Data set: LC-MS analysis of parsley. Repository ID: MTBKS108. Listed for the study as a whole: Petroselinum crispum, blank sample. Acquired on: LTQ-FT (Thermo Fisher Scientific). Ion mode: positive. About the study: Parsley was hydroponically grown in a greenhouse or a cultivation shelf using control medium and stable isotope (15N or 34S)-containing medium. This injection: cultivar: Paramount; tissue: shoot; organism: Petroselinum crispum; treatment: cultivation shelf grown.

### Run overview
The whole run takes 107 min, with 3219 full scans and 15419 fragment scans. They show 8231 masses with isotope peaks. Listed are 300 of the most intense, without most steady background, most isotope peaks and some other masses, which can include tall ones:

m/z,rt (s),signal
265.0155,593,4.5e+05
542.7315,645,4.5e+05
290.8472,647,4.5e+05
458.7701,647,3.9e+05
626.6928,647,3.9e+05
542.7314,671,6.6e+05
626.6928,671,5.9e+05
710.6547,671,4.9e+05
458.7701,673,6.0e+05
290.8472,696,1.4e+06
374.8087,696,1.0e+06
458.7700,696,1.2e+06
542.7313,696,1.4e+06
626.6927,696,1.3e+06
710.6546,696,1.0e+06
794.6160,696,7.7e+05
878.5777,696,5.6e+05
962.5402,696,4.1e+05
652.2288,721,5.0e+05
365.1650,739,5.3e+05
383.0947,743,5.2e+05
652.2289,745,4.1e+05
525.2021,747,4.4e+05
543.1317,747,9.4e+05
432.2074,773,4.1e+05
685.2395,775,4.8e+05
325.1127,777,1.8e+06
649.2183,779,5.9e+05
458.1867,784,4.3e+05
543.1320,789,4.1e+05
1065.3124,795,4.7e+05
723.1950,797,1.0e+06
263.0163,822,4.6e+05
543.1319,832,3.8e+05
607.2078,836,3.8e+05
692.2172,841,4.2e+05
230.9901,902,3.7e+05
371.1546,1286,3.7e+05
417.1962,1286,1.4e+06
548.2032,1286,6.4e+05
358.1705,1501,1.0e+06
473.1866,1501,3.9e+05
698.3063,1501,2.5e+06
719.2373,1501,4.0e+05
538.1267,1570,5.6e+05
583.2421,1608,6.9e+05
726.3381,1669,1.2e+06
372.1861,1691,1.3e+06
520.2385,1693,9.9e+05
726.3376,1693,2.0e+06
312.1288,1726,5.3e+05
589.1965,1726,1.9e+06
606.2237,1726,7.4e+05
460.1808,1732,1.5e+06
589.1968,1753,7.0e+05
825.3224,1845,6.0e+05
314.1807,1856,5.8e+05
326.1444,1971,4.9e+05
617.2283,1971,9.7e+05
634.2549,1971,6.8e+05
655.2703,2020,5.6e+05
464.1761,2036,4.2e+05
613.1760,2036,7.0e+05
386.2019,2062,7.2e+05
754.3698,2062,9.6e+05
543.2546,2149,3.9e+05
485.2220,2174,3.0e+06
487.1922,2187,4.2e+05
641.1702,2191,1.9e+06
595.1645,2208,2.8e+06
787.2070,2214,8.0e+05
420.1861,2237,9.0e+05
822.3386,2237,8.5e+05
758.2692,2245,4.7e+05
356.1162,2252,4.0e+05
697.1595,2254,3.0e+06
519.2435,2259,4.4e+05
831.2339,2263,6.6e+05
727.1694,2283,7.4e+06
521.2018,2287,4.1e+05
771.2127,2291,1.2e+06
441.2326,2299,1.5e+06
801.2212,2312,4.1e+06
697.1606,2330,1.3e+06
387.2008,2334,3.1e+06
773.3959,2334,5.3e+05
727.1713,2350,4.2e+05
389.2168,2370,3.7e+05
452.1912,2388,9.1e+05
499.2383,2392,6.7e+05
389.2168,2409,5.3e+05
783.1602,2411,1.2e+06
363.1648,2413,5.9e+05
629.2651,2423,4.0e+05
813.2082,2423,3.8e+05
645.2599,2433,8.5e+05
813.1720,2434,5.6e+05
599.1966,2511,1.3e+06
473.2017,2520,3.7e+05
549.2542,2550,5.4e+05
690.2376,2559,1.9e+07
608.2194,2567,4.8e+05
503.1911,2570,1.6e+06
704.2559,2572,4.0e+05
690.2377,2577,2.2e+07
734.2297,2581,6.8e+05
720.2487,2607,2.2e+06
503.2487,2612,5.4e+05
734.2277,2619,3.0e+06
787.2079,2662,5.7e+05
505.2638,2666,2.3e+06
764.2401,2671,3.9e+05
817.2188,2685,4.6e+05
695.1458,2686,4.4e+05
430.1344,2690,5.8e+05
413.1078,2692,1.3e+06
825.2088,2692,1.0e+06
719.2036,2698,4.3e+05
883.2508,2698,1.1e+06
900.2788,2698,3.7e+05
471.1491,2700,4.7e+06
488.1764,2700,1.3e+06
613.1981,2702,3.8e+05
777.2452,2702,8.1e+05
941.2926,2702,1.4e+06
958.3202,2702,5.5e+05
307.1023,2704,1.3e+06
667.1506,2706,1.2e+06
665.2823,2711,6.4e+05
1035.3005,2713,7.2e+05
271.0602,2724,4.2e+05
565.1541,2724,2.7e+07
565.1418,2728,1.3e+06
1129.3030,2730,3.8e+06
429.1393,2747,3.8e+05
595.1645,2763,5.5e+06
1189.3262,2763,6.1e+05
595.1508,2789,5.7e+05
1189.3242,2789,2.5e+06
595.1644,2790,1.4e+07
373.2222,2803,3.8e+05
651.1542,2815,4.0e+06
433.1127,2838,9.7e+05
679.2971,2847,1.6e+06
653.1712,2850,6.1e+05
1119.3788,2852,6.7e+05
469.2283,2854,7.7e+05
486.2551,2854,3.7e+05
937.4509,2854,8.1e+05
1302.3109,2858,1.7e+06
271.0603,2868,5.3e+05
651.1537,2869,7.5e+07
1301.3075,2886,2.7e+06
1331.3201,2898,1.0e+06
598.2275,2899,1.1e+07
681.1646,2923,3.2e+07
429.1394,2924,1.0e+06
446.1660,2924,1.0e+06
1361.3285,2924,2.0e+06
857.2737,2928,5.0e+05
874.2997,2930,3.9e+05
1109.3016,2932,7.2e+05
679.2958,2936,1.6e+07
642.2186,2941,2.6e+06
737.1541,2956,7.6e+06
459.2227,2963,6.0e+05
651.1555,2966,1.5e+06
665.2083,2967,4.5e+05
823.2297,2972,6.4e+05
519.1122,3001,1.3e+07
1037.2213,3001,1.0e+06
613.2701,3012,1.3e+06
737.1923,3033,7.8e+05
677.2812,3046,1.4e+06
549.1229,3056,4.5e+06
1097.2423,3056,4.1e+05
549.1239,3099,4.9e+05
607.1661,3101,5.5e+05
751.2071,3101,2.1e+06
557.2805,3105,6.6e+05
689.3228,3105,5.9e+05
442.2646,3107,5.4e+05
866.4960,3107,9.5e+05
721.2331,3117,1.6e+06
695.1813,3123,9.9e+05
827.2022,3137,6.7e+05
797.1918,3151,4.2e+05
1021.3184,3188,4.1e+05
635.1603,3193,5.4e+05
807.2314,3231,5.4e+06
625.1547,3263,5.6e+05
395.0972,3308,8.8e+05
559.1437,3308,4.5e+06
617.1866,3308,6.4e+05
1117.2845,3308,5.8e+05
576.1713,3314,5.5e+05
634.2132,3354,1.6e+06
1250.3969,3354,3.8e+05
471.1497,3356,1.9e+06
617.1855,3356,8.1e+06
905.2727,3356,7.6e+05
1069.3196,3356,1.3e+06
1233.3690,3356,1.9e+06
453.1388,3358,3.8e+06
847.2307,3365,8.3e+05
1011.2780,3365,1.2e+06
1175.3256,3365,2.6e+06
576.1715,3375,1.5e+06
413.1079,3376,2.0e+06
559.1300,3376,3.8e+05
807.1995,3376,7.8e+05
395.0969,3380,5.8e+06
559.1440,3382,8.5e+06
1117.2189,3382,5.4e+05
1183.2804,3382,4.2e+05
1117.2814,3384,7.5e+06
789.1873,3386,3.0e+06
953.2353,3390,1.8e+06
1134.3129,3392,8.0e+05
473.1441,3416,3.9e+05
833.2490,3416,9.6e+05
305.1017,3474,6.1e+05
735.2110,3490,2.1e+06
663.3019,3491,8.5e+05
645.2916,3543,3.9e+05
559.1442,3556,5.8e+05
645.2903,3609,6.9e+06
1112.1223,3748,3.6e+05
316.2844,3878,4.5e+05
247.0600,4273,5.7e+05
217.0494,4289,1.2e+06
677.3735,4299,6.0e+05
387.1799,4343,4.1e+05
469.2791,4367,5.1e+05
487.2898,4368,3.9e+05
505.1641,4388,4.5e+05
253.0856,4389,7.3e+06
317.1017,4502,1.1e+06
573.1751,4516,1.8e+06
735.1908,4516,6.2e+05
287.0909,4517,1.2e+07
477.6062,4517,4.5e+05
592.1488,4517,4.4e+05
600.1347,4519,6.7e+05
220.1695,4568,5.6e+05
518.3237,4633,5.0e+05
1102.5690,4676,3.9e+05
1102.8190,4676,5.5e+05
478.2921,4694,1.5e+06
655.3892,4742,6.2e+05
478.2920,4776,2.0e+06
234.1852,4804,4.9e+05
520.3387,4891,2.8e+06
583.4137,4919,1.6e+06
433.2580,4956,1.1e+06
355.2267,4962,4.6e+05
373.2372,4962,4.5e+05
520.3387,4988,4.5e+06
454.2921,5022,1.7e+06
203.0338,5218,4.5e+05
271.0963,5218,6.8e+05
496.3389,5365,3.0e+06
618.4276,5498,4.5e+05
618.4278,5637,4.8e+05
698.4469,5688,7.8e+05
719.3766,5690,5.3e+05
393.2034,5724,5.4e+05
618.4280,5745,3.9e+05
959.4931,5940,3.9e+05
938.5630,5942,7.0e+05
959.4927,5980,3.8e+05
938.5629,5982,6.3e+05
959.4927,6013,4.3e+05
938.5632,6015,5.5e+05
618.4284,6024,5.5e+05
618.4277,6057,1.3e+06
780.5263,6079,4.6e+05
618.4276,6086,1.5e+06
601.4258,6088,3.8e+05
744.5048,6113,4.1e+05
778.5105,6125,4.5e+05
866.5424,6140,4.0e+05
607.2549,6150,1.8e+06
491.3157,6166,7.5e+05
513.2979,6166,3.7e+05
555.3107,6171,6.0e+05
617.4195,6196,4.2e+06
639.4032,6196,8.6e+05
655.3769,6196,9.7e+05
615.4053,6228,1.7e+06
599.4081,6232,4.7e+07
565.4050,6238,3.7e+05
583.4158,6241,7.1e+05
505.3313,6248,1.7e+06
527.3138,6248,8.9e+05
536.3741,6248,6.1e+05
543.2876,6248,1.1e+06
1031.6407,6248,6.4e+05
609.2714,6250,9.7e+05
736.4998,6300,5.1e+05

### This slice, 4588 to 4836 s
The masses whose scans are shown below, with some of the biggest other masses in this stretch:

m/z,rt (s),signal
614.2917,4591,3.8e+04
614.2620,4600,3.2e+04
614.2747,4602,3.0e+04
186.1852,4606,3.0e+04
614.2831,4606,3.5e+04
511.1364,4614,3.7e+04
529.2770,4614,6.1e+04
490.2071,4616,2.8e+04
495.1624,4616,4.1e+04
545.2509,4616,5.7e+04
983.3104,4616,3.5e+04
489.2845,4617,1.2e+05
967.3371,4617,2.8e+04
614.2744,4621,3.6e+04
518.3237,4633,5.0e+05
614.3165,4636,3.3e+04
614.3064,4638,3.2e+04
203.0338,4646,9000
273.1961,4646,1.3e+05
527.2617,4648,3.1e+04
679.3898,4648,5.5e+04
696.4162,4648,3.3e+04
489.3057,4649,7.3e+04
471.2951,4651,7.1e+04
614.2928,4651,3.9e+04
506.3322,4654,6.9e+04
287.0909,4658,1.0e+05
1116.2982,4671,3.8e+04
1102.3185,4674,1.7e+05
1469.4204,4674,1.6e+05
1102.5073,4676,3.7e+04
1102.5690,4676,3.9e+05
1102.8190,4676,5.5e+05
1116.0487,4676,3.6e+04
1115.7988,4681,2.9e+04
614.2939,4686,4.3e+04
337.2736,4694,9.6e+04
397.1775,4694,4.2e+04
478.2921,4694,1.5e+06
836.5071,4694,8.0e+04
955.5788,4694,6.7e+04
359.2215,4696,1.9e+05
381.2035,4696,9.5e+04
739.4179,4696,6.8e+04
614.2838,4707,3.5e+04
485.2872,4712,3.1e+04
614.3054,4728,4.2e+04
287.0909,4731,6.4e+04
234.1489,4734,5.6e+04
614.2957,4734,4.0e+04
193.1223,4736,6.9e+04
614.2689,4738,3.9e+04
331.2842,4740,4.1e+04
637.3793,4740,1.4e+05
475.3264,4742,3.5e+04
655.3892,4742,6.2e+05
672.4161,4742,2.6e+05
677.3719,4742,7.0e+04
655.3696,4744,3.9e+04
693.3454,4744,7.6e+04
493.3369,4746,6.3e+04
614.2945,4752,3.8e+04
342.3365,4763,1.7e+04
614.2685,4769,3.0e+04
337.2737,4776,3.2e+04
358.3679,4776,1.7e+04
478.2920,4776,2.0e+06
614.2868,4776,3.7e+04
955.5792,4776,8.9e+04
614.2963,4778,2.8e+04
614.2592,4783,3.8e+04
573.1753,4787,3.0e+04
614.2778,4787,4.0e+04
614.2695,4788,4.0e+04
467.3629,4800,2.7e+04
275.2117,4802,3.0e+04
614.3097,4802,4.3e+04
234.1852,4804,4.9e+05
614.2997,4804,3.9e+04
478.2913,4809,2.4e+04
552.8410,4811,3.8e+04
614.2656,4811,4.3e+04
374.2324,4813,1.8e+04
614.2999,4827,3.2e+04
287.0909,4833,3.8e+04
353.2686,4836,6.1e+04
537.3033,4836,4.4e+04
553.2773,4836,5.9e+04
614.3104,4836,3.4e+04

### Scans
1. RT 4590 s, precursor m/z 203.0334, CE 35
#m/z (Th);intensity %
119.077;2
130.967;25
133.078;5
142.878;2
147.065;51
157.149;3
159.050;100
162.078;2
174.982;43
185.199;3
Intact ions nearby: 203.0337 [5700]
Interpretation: Ion formula probably C11H7O4+. Possibly formed in the source. Some main peaks are unassigned, so the spectrum may be mixed.

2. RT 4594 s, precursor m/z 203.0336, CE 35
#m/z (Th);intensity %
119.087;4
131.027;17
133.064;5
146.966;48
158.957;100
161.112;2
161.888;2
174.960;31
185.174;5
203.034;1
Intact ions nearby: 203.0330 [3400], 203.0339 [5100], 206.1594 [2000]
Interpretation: Ion formula probably C11H7O4+. Possibly formed in the source. Some main peaks are unassigned, so the spectrum may be mixed.

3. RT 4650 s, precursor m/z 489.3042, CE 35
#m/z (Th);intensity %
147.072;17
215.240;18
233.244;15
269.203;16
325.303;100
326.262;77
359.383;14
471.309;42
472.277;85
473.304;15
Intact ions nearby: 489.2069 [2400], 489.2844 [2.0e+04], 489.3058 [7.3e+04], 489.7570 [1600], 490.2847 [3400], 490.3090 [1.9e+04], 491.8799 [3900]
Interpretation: Losses from the precursor: NH3 to 472.277. Formula candidates: C23H46N4O3PS+ 0.24.

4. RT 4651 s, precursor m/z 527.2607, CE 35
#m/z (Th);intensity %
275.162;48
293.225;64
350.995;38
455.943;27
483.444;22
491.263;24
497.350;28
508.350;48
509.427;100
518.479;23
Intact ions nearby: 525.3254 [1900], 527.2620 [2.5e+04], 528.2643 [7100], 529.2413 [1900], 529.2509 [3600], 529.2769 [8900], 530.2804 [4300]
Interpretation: Ion formula probably C28H40NaO8+. Some main peaks are unassigned, so the spectrum may be mixed.

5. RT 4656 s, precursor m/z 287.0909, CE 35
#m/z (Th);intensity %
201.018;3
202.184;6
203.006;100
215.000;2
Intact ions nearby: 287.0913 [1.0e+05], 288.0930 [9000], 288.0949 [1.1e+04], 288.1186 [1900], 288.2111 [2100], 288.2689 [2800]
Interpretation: Ion formula probably C16H15O5+. A better scan would help confirm this. Some main peaks are unassigned, so the spectrum may be mixed.

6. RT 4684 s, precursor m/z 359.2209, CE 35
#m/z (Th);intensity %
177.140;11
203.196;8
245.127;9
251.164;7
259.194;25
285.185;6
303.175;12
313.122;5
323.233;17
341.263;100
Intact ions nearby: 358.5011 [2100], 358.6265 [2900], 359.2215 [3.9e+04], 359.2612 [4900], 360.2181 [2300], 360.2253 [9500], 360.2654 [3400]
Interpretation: Ion formula probably C22H31O4+. A better scan would help confirm this. Some main peaks are unassigned, so the spectrum may be mixed.

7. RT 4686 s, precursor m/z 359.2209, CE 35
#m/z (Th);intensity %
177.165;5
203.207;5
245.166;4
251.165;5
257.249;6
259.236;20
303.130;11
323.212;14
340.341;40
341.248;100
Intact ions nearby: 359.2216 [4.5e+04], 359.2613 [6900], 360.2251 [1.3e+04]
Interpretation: Ion formula probably C22H31O4+. A better scan would help confirm this. Some main peaks are unassigned, so the spectrum may be mixed.

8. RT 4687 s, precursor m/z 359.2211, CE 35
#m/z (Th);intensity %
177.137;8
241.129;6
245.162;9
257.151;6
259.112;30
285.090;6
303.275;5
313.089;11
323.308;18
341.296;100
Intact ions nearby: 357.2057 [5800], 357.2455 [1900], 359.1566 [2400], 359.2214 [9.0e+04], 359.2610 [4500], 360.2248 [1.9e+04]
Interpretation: Ion formula probably C22H31O4+. A better scan would help confirm this. Some main peaks are unassigned, so the spectrum may be mixed.

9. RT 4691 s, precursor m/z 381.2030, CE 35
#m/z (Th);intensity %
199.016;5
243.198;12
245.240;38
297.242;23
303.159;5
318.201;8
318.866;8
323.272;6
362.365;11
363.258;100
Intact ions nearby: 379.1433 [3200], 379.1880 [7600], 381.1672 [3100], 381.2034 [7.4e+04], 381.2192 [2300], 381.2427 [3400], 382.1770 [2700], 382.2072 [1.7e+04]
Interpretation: Comes out with scan 6, and the two masses fit one molecule, C22H30O4, as [M+H]+ there and [M+Na]+ here. That would make the ion C22H30NaO4+.

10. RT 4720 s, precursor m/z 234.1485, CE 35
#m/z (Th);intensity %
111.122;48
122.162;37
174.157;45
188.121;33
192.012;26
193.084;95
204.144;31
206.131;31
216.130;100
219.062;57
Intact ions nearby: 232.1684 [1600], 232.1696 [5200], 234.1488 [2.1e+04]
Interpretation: Ion formula probably C14H20NO2+. Some main peaks are unassigned, so the spectrum may be mixed.

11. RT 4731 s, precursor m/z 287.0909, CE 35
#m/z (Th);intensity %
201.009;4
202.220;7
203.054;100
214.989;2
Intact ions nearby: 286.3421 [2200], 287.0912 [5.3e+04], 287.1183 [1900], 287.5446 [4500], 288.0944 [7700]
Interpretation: Ion formula probably C16H15O5+. A better scan would help confirm this. Some main peaks are unassigned, so the spectrum may be mixed.

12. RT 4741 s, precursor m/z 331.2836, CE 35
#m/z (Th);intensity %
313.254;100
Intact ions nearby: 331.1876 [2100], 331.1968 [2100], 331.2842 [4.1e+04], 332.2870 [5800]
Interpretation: Ion formula probably C19H39O4+. A better scan would help confirm this. Some main peaks are unassigned, so the spectrum may be mixed.

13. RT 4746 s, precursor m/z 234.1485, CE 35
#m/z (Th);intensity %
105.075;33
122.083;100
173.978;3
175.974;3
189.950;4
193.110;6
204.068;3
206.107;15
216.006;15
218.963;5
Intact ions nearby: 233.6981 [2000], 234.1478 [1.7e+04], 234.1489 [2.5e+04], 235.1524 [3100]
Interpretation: Ion formula probably C14H20NO2+. A better scan would help confirm this. Some main peaks are unassigned, so the spectrum may be mixed.

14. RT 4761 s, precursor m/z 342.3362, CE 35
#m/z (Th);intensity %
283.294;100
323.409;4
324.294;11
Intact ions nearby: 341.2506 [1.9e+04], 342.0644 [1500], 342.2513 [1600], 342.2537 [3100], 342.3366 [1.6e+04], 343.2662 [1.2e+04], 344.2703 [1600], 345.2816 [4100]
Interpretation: Ion formula C21H44NO2+; adduct and structure open. A better scan would help confirm this. Some main peaks are unassigned, so the spectrum may be mixed.

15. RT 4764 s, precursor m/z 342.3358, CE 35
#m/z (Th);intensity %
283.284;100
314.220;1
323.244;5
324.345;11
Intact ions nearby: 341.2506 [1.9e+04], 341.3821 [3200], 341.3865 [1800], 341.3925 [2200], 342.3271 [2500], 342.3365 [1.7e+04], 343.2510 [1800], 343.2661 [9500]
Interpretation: Ion formula C21H44NO2+; adduct and structure open. A better scan would help confirm this. Some main peaks are unassigned, so the spectrum may be mixed.

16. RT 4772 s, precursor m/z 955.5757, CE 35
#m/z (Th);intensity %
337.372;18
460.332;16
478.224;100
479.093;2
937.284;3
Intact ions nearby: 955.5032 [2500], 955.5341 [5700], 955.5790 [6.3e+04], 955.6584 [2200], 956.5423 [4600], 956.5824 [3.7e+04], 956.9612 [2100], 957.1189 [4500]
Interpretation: Tentatively the lipid LPE 18:2 (C23H44NO7P, [2M+H]+). This ion alone may not settle the call.

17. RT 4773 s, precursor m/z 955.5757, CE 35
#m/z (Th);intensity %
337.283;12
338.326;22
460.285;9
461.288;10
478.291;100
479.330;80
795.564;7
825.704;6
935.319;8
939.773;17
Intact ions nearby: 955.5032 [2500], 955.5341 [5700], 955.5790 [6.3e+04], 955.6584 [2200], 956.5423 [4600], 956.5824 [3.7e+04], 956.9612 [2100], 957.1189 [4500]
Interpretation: Tentatively the lipid LPE 18:2 (C23H44NO7P, [2M+H]+). This ion alone may not settle the call.

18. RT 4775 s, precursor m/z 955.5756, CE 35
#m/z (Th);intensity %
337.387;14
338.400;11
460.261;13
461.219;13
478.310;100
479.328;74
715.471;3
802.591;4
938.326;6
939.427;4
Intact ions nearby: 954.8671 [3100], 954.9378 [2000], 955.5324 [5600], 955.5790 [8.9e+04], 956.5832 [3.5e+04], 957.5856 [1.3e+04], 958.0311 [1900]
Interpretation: Tentatively the lipid LPE 18:2 (C23H44NO7P, [2M+H]+). This ion alone may not settle the call.

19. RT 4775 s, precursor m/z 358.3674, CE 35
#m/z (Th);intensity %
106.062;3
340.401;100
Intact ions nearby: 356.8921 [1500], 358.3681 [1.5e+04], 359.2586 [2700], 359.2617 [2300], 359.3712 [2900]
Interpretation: Ion formula probably C22H48NO2+. Some main peaks are unassigned, so the spectrum may be mixed.

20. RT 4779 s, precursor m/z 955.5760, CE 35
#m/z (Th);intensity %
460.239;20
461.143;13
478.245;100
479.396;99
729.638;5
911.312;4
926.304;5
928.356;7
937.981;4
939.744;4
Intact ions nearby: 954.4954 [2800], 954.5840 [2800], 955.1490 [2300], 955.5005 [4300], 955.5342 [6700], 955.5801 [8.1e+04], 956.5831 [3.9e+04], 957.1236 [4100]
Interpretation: Tentatively the lipid LPE 18:2 (C23H44NO7P, [2M+H]+). This ion alone may not settle the call.

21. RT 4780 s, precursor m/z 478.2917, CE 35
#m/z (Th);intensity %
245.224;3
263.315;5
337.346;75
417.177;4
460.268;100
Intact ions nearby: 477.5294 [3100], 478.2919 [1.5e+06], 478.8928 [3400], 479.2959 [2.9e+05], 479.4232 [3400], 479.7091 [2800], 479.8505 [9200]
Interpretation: Ion formula probably C23H45NO7P+. A better scan would help confirm this. Some main peaks are unassigned, so the spectrum may be mixed.

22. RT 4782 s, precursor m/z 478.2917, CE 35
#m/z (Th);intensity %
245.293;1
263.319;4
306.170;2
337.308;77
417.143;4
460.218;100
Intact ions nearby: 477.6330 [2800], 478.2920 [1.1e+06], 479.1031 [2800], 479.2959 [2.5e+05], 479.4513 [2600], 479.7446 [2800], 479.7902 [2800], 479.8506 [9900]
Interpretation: Ion formula probably C23H45NO7P+. A better scan would help confirm this. Some main peaks are unassigned, so the spectrum may be mixed.

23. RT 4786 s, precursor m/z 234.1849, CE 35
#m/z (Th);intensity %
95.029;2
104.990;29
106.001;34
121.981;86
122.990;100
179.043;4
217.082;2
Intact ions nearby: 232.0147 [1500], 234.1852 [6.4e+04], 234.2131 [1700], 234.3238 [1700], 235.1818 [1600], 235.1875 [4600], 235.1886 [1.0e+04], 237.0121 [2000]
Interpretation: Ion formula probably C15H24NO+. Some main peaks are unassigned, so the spectrum may be mixed.

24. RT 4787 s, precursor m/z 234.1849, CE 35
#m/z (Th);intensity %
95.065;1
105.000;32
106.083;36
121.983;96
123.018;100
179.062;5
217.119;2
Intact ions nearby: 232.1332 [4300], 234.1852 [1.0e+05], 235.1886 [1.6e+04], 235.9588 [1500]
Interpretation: Ion formula probably C15H24NO+. Some main peaks are unassigned, so the spectrum may be mixed.

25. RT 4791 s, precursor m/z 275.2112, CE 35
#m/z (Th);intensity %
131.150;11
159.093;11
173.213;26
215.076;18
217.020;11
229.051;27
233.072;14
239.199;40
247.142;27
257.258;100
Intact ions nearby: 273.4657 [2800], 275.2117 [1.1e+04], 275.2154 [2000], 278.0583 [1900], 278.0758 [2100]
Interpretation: Unknown.

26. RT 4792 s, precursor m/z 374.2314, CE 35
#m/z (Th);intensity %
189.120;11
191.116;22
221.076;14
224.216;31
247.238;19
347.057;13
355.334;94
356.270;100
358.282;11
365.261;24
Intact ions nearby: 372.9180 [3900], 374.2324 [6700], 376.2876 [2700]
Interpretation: Ion formula probably C22H32NO4+. A better scan would help confirm this. Some main peaks are unassigned, so the spectrum may be mixed.

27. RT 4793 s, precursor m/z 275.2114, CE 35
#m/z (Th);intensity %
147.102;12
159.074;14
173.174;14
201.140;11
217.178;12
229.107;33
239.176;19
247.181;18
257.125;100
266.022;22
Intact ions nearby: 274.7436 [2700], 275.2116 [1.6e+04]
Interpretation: Losses from the precursor: C2H4 to 247.181.

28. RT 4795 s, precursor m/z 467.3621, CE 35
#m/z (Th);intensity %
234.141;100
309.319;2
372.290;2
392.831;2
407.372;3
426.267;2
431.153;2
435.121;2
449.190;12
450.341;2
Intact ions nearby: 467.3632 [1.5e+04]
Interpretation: Formula candidates: C30H47N2O2+ 0.09.

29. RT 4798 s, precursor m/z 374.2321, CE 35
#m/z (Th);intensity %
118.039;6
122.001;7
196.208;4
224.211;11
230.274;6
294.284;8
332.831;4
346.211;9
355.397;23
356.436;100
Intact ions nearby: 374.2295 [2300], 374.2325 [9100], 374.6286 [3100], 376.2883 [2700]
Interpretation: Ion formula probably C22H32NO4+. A better scan would help confirm this. Some main peaks are unassigned, so the spectrum may be mixed.

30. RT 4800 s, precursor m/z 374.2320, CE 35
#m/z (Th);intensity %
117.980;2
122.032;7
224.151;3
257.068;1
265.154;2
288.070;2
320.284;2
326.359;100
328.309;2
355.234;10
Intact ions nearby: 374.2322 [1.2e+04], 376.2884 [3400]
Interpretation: Ion formula probably C22H32NO4+. A better scan would help confirm this. Some main peaks are unassigned, so the spectrum may be mixed.

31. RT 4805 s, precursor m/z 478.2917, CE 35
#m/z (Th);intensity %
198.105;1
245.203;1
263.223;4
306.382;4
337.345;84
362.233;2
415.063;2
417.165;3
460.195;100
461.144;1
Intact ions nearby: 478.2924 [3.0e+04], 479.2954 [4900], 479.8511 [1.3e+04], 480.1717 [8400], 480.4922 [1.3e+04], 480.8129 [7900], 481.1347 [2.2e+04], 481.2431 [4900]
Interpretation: Ion formula probably C23H45NO7P+. A better scan would help confirm this. Some main peaks are unassigned, so the spectrum may be mixed.

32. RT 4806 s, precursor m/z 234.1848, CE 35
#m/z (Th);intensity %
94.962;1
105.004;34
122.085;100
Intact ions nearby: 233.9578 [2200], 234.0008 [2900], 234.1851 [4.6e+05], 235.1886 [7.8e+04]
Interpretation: Ion formula probably C15H24NO+. A better scan would help confirm this. Some main peaks are unassigned, so the spectrum may be mixed.

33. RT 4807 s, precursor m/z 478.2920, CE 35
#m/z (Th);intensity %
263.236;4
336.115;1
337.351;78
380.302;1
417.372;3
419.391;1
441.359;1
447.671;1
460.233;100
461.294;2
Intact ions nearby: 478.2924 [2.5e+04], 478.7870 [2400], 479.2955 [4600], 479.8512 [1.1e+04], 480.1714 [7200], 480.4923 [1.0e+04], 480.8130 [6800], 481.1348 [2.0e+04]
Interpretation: Ion formula probably C23H45NO7P+. A better scan would help confirm this. Some main peaks are unassigned, so the spectrum may be mixed.

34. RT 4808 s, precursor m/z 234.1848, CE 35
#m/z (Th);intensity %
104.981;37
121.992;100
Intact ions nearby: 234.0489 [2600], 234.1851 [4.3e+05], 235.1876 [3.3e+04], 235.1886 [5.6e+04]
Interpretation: Ion formula probably C15H24NO+. A better scan would help confirm this. Some main peaks are unassigned, so the spectrum may be mixed.

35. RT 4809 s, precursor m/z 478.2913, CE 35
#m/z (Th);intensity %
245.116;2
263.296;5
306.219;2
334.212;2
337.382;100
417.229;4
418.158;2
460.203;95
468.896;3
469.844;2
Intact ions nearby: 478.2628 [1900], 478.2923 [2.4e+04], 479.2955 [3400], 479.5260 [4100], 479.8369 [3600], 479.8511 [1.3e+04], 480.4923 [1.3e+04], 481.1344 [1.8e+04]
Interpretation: Ion formula probably C23H45NO7P+. A better scan would help confirm this. Some main peaks are unassigned, so the spectrum may be mixed.

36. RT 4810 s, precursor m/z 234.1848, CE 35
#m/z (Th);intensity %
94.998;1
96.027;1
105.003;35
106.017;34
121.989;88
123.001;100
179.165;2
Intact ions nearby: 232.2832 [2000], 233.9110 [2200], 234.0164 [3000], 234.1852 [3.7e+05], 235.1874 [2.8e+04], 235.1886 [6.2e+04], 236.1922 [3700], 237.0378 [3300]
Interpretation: Ion formula probably C15H24NO+. Some main peaks are unassigned, so the spectrum may be mixed.

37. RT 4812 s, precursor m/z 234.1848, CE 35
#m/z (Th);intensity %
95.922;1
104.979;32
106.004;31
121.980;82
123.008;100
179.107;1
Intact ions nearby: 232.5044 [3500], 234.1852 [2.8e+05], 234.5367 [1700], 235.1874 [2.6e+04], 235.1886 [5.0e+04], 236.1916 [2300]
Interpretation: Ion formula probably C15H24NO+. Some main peaks are unassigned, so the spectrum may be mixed.

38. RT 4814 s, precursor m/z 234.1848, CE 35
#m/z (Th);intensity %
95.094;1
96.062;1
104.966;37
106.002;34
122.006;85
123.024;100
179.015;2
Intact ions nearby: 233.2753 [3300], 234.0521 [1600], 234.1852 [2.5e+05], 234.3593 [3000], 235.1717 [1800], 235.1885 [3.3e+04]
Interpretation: Ion formula probably C15H24NO+. Some main peaks are unassigned, so the spectrum may be mixed.

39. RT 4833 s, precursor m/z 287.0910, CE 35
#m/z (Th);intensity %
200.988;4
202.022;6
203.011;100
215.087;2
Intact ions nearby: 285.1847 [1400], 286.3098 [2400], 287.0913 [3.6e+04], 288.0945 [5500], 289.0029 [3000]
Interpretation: Ion formula probably C16H15O5+. A better scan would help confirm this.

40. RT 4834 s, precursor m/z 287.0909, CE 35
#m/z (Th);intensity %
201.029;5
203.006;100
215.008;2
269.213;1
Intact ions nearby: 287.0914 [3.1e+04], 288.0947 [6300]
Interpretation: Ion formula probably C16H15O5+. A better scan would help confirm this. Some main peaks are unassigned, so the spectrum may be mixed.

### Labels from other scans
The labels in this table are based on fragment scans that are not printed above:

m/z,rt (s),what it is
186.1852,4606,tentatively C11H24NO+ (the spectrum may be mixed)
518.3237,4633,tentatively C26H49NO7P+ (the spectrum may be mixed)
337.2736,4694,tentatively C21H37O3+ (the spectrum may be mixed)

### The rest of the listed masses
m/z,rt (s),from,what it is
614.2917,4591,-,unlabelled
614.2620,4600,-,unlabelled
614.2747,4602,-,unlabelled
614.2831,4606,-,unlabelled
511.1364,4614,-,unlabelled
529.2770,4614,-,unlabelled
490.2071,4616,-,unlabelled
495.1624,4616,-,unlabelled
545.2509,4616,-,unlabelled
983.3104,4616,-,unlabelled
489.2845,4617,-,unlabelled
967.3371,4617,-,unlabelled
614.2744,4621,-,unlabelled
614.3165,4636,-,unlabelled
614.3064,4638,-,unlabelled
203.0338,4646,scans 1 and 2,tentatively C11H7O4+ (the spectrum may be mixed)
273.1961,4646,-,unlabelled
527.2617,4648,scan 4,tentatively C28H40NaO8+ (the spectrum may be mixed)
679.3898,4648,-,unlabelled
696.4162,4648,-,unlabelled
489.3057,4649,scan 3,unlabelled
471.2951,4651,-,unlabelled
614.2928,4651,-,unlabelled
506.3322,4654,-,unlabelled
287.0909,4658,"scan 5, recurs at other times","tentatively C16H15O5+ (the spectrum may be mixed) (perhaps background, or a peak's tail)"
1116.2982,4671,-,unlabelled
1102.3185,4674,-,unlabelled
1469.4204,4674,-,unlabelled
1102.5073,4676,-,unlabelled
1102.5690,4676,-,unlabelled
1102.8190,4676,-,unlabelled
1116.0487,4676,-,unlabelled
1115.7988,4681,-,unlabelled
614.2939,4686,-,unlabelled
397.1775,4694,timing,probably [M+K]+ of the molecule that gives 359.2215 (tentatively C22H30O4)
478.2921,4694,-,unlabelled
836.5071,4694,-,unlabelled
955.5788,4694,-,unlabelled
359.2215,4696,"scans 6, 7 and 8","tentatively C22H31O4+ (the spectrum may be mixed), which with 381.2035, 397.1775 and 739.4179 fits [M+H]+ of C22H30O4"
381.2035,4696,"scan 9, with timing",probably [M+Na]+ of the molecule that gives 359.2215 (tentatively C22H30O4)
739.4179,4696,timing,probably [2M+Na]+ of the molecule that gives 359.2215 (tentatively C22H30O4)
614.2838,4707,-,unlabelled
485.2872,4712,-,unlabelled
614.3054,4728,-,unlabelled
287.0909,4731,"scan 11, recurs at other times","tentatively C16H15O5+ (the spectrum may be mixed) (perhaps background, or a peak's tail)"
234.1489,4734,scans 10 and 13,tentatively C14H20NO2+ (the spectrum may be mixed)
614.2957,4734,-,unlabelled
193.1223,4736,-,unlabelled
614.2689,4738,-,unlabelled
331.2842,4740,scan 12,tentatively C19H39O4+ (the spectrum may be mixed)
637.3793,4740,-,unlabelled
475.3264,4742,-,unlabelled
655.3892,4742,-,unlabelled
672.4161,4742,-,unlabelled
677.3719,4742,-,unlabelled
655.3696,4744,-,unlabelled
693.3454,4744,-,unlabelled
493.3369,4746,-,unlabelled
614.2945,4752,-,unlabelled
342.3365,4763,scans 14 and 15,probably C21H44NO2+ (the spectrum may be mixed)
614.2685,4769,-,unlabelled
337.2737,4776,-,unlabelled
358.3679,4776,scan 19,tentatively C22H48NO2+ (the spectrum may be mixed)
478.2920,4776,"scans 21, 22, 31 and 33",tentatively C23H45NO7P+ (the spectrum may be mixed)
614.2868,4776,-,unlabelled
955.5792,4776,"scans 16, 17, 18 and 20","tentatively LPE 18:2, C23H44NO7P [2M+H]+"
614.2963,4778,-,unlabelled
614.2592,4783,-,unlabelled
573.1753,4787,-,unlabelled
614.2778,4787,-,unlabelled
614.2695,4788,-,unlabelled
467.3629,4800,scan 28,unlabelled
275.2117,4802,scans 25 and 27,unlabelled
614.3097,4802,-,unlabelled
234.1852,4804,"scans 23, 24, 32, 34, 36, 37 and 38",tentatively C15H24NO+ (the spectrum may be mixed)
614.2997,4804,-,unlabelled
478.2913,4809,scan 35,tentatively C23H45NO7P+ (the spectrum may be mixed)
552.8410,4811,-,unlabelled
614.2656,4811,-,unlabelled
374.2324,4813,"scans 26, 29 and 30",tentatively C22H32NO4+ (the spectrum may be mixed)
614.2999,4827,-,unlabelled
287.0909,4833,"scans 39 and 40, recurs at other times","tentatively C16H15O5+ (perhaps background, or a peak's tail)"
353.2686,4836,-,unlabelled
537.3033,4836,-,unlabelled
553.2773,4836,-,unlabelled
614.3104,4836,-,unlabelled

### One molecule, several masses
- At 4696 s, 4 masses probably come from one molecule, C22H30O4: 359.2215 [M+H]+, 381.2035 [M+Na]+, 397.1775 [M+K]+ and 739.4179 [2M+Na]+.